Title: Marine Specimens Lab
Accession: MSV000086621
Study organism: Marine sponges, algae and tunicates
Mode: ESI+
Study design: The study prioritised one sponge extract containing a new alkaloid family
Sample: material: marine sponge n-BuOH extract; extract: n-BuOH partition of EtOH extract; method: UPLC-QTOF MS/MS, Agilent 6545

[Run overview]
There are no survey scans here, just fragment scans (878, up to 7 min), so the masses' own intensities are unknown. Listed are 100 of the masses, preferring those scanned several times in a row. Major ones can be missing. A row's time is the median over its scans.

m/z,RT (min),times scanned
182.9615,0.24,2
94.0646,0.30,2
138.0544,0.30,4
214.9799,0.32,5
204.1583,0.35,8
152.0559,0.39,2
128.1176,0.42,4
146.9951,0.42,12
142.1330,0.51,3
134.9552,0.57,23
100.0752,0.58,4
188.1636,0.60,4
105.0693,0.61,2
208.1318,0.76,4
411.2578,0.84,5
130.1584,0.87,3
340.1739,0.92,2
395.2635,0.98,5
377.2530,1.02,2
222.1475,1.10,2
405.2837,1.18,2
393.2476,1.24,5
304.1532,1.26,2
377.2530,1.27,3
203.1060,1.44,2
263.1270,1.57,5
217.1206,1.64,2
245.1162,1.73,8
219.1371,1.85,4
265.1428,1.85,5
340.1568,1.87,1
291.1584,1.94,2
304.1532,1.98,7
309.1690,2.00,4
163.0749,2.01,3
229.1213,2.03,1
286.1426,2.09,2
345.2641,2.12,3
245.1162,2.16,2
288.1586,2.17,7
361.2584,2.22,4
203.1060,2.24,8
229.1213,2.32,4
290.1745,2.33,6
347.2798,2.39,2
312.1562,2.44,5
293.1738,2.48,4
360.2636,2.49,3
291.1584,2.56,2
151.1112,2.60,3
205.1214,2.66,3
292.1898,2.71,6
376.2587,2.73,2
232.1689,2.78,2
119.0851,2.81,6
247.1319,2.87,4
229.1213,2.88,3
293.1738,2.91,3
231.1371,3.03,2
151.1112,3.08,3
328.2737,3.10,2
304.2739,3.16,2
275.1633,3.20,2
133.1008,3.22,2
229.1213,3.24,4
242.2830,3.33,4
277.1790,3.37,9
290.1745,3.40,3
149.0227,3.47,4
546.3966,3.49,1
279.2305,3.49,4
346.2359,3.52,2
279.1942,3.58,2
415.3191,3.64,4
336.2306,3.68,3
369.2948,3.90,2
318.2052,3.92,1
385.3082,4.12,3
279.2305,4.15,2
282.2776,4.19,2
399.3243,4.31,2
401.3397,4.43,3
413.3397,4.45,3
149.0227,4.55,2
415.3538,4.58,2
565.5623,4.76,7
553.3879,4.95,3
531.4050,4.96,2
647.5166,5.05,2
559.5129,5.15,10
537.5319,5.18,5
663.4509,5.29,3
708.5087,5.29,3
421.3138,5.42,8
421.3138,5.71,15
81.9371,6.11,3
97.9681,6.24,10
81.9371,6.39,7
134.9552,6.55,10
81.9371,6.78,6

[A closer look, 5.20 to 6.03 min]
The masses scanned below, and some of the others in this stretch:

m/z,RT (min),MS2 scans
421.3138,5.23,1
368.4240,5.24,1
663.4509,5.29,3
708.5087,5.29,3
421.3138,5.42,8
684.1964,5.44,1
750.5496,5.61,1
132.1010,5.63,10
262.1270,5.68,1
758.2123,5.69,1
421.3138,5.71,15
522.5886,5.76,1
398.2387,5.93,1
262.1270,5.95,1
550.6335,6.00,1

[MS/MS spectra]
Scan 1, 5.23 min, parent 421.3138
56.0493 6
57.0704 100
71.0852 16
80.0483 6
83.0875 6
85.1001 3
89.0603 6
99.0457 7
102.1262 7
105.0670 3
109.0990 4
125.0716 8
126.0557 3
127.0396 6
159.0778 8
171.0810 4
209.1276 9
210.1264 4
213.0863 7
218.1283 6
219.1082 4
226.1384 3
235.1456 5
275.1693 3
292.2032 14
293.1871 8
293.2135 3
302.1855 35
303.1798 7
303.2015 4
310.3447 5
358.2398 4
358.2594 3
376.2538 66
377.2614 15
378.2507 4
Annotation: Fragments with one fitting formula: 102.1262 C6H16N+, 89.0603 C4H9O2+, 71.0852 C5H11+, 57.0704 C4H9+, 56.0493 C3H6N+.

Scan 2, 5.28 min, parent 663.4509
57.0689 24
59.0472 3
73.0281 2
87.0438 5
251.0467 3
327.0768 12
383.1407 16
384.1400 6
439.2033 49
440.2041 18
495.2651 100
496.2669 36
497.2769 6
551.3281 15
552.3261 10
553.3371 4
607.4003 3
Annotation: Fragments with one fitting formula: 87.0438 C4H7O2+, 57.0689 C4H9+. Ranked ion formulas (unconfirmed): C35H69O7P2+, score 0.15.

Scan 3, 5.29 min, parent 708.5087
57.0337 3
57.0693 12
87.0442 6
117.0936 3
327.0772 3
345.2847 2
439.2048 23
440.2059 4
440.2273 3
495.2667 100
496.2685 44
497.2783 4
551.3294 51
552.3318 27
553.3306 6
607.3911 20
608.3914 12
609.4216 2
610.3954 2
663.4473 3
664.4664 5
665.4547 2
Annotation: Fragments with one fitting formula: 87.0442 C4H7O2+, 57.0693 C4H9+.

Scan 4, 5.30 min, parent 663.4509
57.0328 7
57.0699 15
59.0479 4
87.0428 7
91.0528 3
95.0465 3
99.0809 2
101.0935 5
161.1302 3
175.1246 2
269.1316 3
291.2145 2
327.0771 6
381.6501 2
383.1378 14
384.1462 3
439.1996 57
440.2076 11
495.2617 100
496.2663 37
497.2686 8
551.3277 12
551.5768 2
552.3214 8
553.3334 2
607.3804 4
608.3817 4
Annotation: Fragments with one fitting formula: 87.0428 C4H7O2+, 57.0699 C4H9+, 57.0328 C3H5O+.

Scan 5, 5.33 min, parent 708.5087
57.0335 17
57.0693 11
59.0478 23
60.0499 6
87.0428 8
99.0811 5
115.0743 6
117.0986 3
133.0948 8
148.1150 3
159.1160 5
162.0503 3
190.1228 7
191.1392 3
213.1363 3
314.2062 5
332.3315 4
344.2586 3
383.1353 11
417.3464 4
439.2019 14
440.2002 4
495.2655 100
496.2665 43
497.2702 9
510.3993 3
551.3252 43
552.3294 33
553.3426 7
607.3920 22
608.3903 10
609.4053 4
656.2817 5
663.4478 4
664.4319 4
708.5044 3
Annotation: Fragments with one fitting formula: 87.0428 C4H7O2+, 59.0478 C3H7O+, 57.0693 C4H9+, 57.0335 C3H5O+.

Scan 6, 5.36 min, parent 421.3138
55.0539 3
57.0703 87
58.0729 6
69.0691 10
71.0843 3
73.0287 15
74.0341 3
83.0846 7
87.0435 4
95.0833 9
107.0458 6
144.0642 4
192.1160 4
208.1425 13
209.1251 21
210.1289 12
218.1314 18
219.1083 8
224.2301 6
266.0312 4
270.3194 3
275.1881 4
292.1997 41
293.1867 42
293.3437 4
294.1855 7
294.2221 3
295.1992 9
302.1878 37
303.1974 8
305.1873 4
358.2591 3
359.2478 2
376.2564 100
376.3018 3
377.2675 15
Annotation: Precursor loses C2H7N to 376.2564. Fragments with one fitting formula: 83.0846 C6H11+, 73.0287 C3H5O2+, 69.0691 C5H9+, 57.0703 C4H9+.

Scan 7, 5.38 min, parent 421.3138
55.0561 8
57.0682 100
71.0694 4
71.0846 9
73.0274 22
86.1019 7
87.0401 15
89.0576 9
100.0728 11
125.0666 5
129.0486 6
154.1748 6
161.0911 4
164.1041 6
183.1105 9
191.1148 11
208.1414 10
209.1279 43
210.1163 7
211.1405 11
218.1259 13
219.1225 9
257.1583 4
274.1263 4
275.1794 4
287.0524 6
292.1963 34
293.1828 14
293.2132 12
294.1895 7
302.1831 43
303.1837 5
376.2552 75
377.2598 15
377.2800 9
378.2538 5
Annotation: Precursor loses C2H7N to 376.2552. Fragments with one fitting formula: 73.0274 C3H5O2+, 71.0846 C5H11+.

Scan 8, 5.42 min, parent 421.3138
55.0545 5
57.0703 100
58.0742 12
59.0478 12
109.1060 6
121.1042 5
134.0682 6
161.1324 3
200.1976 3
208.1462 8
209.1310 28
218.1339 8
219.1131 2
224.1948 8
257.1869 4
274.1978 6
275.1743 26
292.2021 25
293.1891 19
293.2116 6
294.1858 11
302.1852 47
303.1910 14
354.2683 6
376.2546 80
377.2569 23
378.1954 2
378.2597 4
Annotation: Precursor loses C2H7N to 376.2546. Fragments with one fitting formula: 59.0478 C3H7O+, 57.0703 C4H9+.

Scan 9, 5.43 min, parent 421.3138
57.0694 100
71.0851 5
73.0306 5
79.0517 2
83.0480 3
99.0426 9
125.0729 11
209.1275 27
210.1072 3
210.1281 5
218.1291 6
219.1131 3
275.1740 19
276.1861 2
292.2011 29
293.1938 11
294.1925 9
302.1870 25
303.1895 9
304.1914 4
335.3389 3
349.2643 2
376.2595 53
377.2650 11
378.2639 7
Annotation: Ion formula probably C23H41N4O3+. (p = 0.67).
Fragment ions: 376.2595: C21H34N3O3+ loss of C2H7N; 292.2011: C16H26N3O2+; 275.1740: C16H23N2O2+; 218.1291: C12H16N3O+; 209.1275: C11H17N2O2+; 71.0851: C5H11+; 57.0694: C4H9+

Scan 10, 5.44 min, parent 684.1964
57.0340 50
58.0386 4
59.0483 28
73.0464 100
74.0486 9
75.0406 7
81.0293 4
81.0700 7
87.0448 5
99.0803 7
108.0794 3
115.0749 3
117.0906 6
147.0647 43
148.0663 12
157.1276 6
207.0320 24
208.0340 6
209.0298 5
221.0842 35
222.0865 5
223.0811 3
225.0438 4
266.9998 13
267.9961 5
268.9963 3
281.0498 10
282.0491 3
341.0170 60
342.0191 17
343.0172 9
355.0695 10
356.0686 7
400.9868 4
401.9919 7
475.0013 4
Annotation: Likely siloxane background ion. (p = 0.95)

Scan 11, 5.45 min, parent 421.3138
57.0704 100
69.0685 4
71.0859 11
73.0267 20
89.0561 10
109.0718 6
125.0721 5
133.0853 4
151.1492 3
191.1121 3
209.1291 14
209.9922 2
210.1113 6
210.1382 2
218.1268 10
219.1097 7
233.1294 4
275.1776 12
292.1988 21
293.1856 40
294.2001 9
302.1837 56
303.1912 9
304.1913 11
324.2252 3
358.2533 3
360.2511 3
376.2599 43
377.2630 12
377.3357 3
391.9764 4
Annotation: Fragments with one fitting formula: 71.0859 C5H11+, 57.0704 C4H9+.

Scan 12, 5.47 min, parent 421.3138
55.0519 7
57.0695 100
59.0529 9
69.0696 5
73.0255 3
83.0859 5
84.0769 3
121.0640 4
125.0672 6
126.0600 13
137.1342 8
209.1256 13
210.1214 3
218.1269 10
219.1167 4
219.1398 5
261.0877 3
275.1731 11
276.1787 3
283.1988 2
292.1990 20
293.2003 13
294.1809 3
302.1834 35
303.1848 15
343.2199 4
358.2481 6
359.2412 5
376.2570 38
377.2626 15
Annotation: Precursor loses C2H7N to 376.2570. Fragments with one fitting formula: 83.0859 C6H11+, 69.0696 C5H9+, 57.0695 C4H9+.

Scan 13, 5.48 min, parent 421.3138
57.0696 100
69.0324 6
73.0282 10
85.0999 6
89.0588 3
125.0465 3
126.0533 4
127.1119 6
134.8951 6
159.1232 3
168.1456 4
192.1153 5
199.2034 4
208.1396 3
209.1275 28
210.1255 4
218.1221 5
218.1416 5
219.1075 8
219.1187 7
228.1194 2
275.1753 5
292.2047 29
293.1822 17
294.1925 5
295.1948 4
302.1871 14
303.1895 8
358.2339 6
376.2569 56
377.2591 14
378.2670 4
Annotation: Precursor loses C2H7N to 376.2569. Fragments with one fitting formula: 85.0999 C6H13+, 73.0282 C3H5O2+, 57.0696 C4H9+.

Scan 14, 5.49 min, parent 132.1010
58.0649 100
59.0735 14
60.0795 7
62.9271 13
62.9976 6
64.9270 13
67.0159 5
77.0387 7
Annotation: [M+H]+ of C6H13NO2; a weak lead is Beta-alanine betaine, C[N+](C)(C)CCC(=O)[O-] or something close to it. (p = 0.70). Likely class: Organonitrogen compounds.
Fragment ions: 60.0795: C3H10N+ loss of C3H4O2; 58.0649: C3H8N+ loss of C3H6O2

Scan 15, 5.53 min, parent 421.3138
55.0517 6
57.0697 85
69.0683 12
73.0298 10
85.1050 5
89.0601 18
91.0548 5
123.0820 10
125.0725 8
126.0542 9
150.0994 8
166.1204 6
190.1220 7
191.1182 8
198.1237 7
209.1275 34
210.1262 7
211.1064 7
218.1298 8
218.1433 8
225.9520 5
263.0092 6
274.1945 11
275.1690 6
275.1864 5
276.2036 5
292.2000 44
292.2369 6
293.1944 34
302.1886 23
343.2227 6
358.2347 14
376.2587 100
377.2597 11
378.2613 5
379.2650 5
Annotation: Precursor loses C2H7N to 376.2587. Fragments with one fitting formula: 91.0548 C7H7+, 89.0601 C4H9O2+, 57.0697 C4H9+. Commonly read as 89.0601 (polyethylene glycol unit), though other structures fit.

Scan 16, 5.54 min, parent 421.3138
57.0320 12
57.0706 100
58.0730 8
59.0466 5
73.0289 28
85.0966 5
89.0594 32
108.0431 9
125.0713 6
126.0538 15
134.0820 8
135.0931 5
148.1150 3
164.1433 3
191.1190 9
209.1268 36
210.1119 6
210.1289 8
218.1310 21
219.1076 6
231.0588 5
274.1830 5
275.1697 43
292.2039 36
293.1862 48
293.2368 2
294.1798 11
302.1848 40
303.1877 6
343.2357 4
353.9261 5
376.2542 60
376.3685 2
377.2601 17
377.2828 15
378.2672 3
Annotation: Precursor loses C2H7N to 376.2542. Fragments with one fitting formula: 89.0594 C4H9O2+, 73.0289 C3H5O2+, 57.0706 C4H9+, 57.0320 C3H5O+. Commonly read as 89.0594 (polyethylene glycol unit), though other structures fit.

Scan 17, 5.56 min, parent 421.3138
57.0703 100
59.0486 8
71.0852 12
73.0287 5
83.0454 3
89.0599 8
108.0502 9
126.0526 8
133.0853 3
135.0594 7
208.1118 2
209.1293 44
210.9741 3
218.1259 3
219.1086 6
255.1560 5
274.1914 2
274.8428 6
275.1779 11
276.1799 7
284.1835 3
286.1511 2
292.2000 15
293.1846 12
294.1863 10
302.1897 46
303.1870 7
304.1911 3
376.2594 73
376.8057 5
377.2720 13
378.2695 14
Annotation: Precursor loses C2H7N to 376.2594. Fragments with one fitting formula: 89.0599 C4H9O2+, 73.0287 C3H5O2+, 71.0852 C5H11+, 59.0486 C3H7O+, 57.0703 C4H9+.

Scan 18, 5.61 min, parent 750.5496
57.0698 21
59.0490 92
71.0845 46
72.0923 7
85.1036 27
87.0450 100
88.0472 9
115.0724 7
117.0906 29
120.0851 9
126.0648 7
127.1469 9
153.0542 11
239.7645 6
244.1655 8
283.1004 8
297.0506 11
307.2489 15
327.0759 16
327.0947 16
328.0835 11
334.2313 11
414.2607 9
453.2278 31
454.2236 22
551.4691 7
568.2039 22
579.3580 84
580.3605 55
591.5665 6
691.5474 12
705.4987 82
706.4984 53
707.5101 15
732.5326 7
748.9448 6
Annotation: Fragments with one fitting formula: 127.1469 C9H19+, 87.0450 C4H7O2+, 71.0845 C5H11+, 59.0490 C3H7O+, 57.0698 C4H9+.

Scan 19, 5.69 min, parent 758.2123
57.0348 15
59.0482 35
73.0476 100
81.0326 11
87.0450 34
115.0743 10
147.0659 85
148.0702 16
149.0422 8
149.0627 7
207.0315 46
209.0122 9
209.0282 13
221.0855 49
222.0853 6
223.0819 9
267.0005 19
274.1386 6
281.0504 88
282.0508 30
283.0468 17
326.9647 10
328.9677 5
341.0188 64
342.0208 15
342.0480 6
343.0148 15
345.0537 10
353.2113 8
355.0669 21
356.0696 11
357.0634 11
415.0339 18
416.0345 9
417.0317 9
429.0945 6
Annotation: Fragments with one fitting formula: 87.0450 C4H7O2+, 59.0482 C3H7O+, 57.0348 C3H5O+.

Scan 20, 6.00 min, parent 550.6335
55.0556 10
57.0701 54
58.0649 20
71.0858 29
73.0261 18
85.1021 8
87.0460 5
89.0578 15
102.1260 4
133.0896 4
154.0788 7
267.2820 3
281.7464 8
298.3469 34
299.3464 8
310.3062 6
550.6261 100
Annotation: Fragments with one fitting formula: 85.1021 C6H13+, 71.0858 C5H11+, 58.0649 C3H8N+, 57.0701 C4H9+, 55.0556 C4H7+.

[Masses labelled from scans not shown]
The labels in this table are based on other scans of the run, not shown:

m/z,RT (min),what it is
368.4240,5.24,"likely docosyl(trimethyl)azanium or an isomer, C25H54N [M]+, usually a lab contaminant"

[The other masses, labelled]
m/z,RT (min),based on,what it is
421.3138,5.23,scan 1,unassigned
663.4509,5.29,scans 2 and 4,unassigned
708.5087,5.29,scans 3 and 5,unassigned
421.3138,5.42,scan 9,tentatively C23H41N4O3+
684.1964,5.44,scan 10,probably a siloxane background ion
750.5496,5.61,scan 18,unassigned
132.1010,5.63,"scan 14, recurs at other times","tentatively Beta-alanine betaine or an isomer, C6H13NO2 [M+H]+ (perhaps background, or a peak's tail)"
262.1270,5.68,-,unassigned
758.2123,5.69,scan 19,unassigned
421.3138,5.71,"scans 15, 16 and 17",unassigned
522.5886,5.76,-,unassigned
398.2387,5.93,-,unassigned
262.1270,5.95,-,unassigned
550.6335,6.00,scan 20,unassigned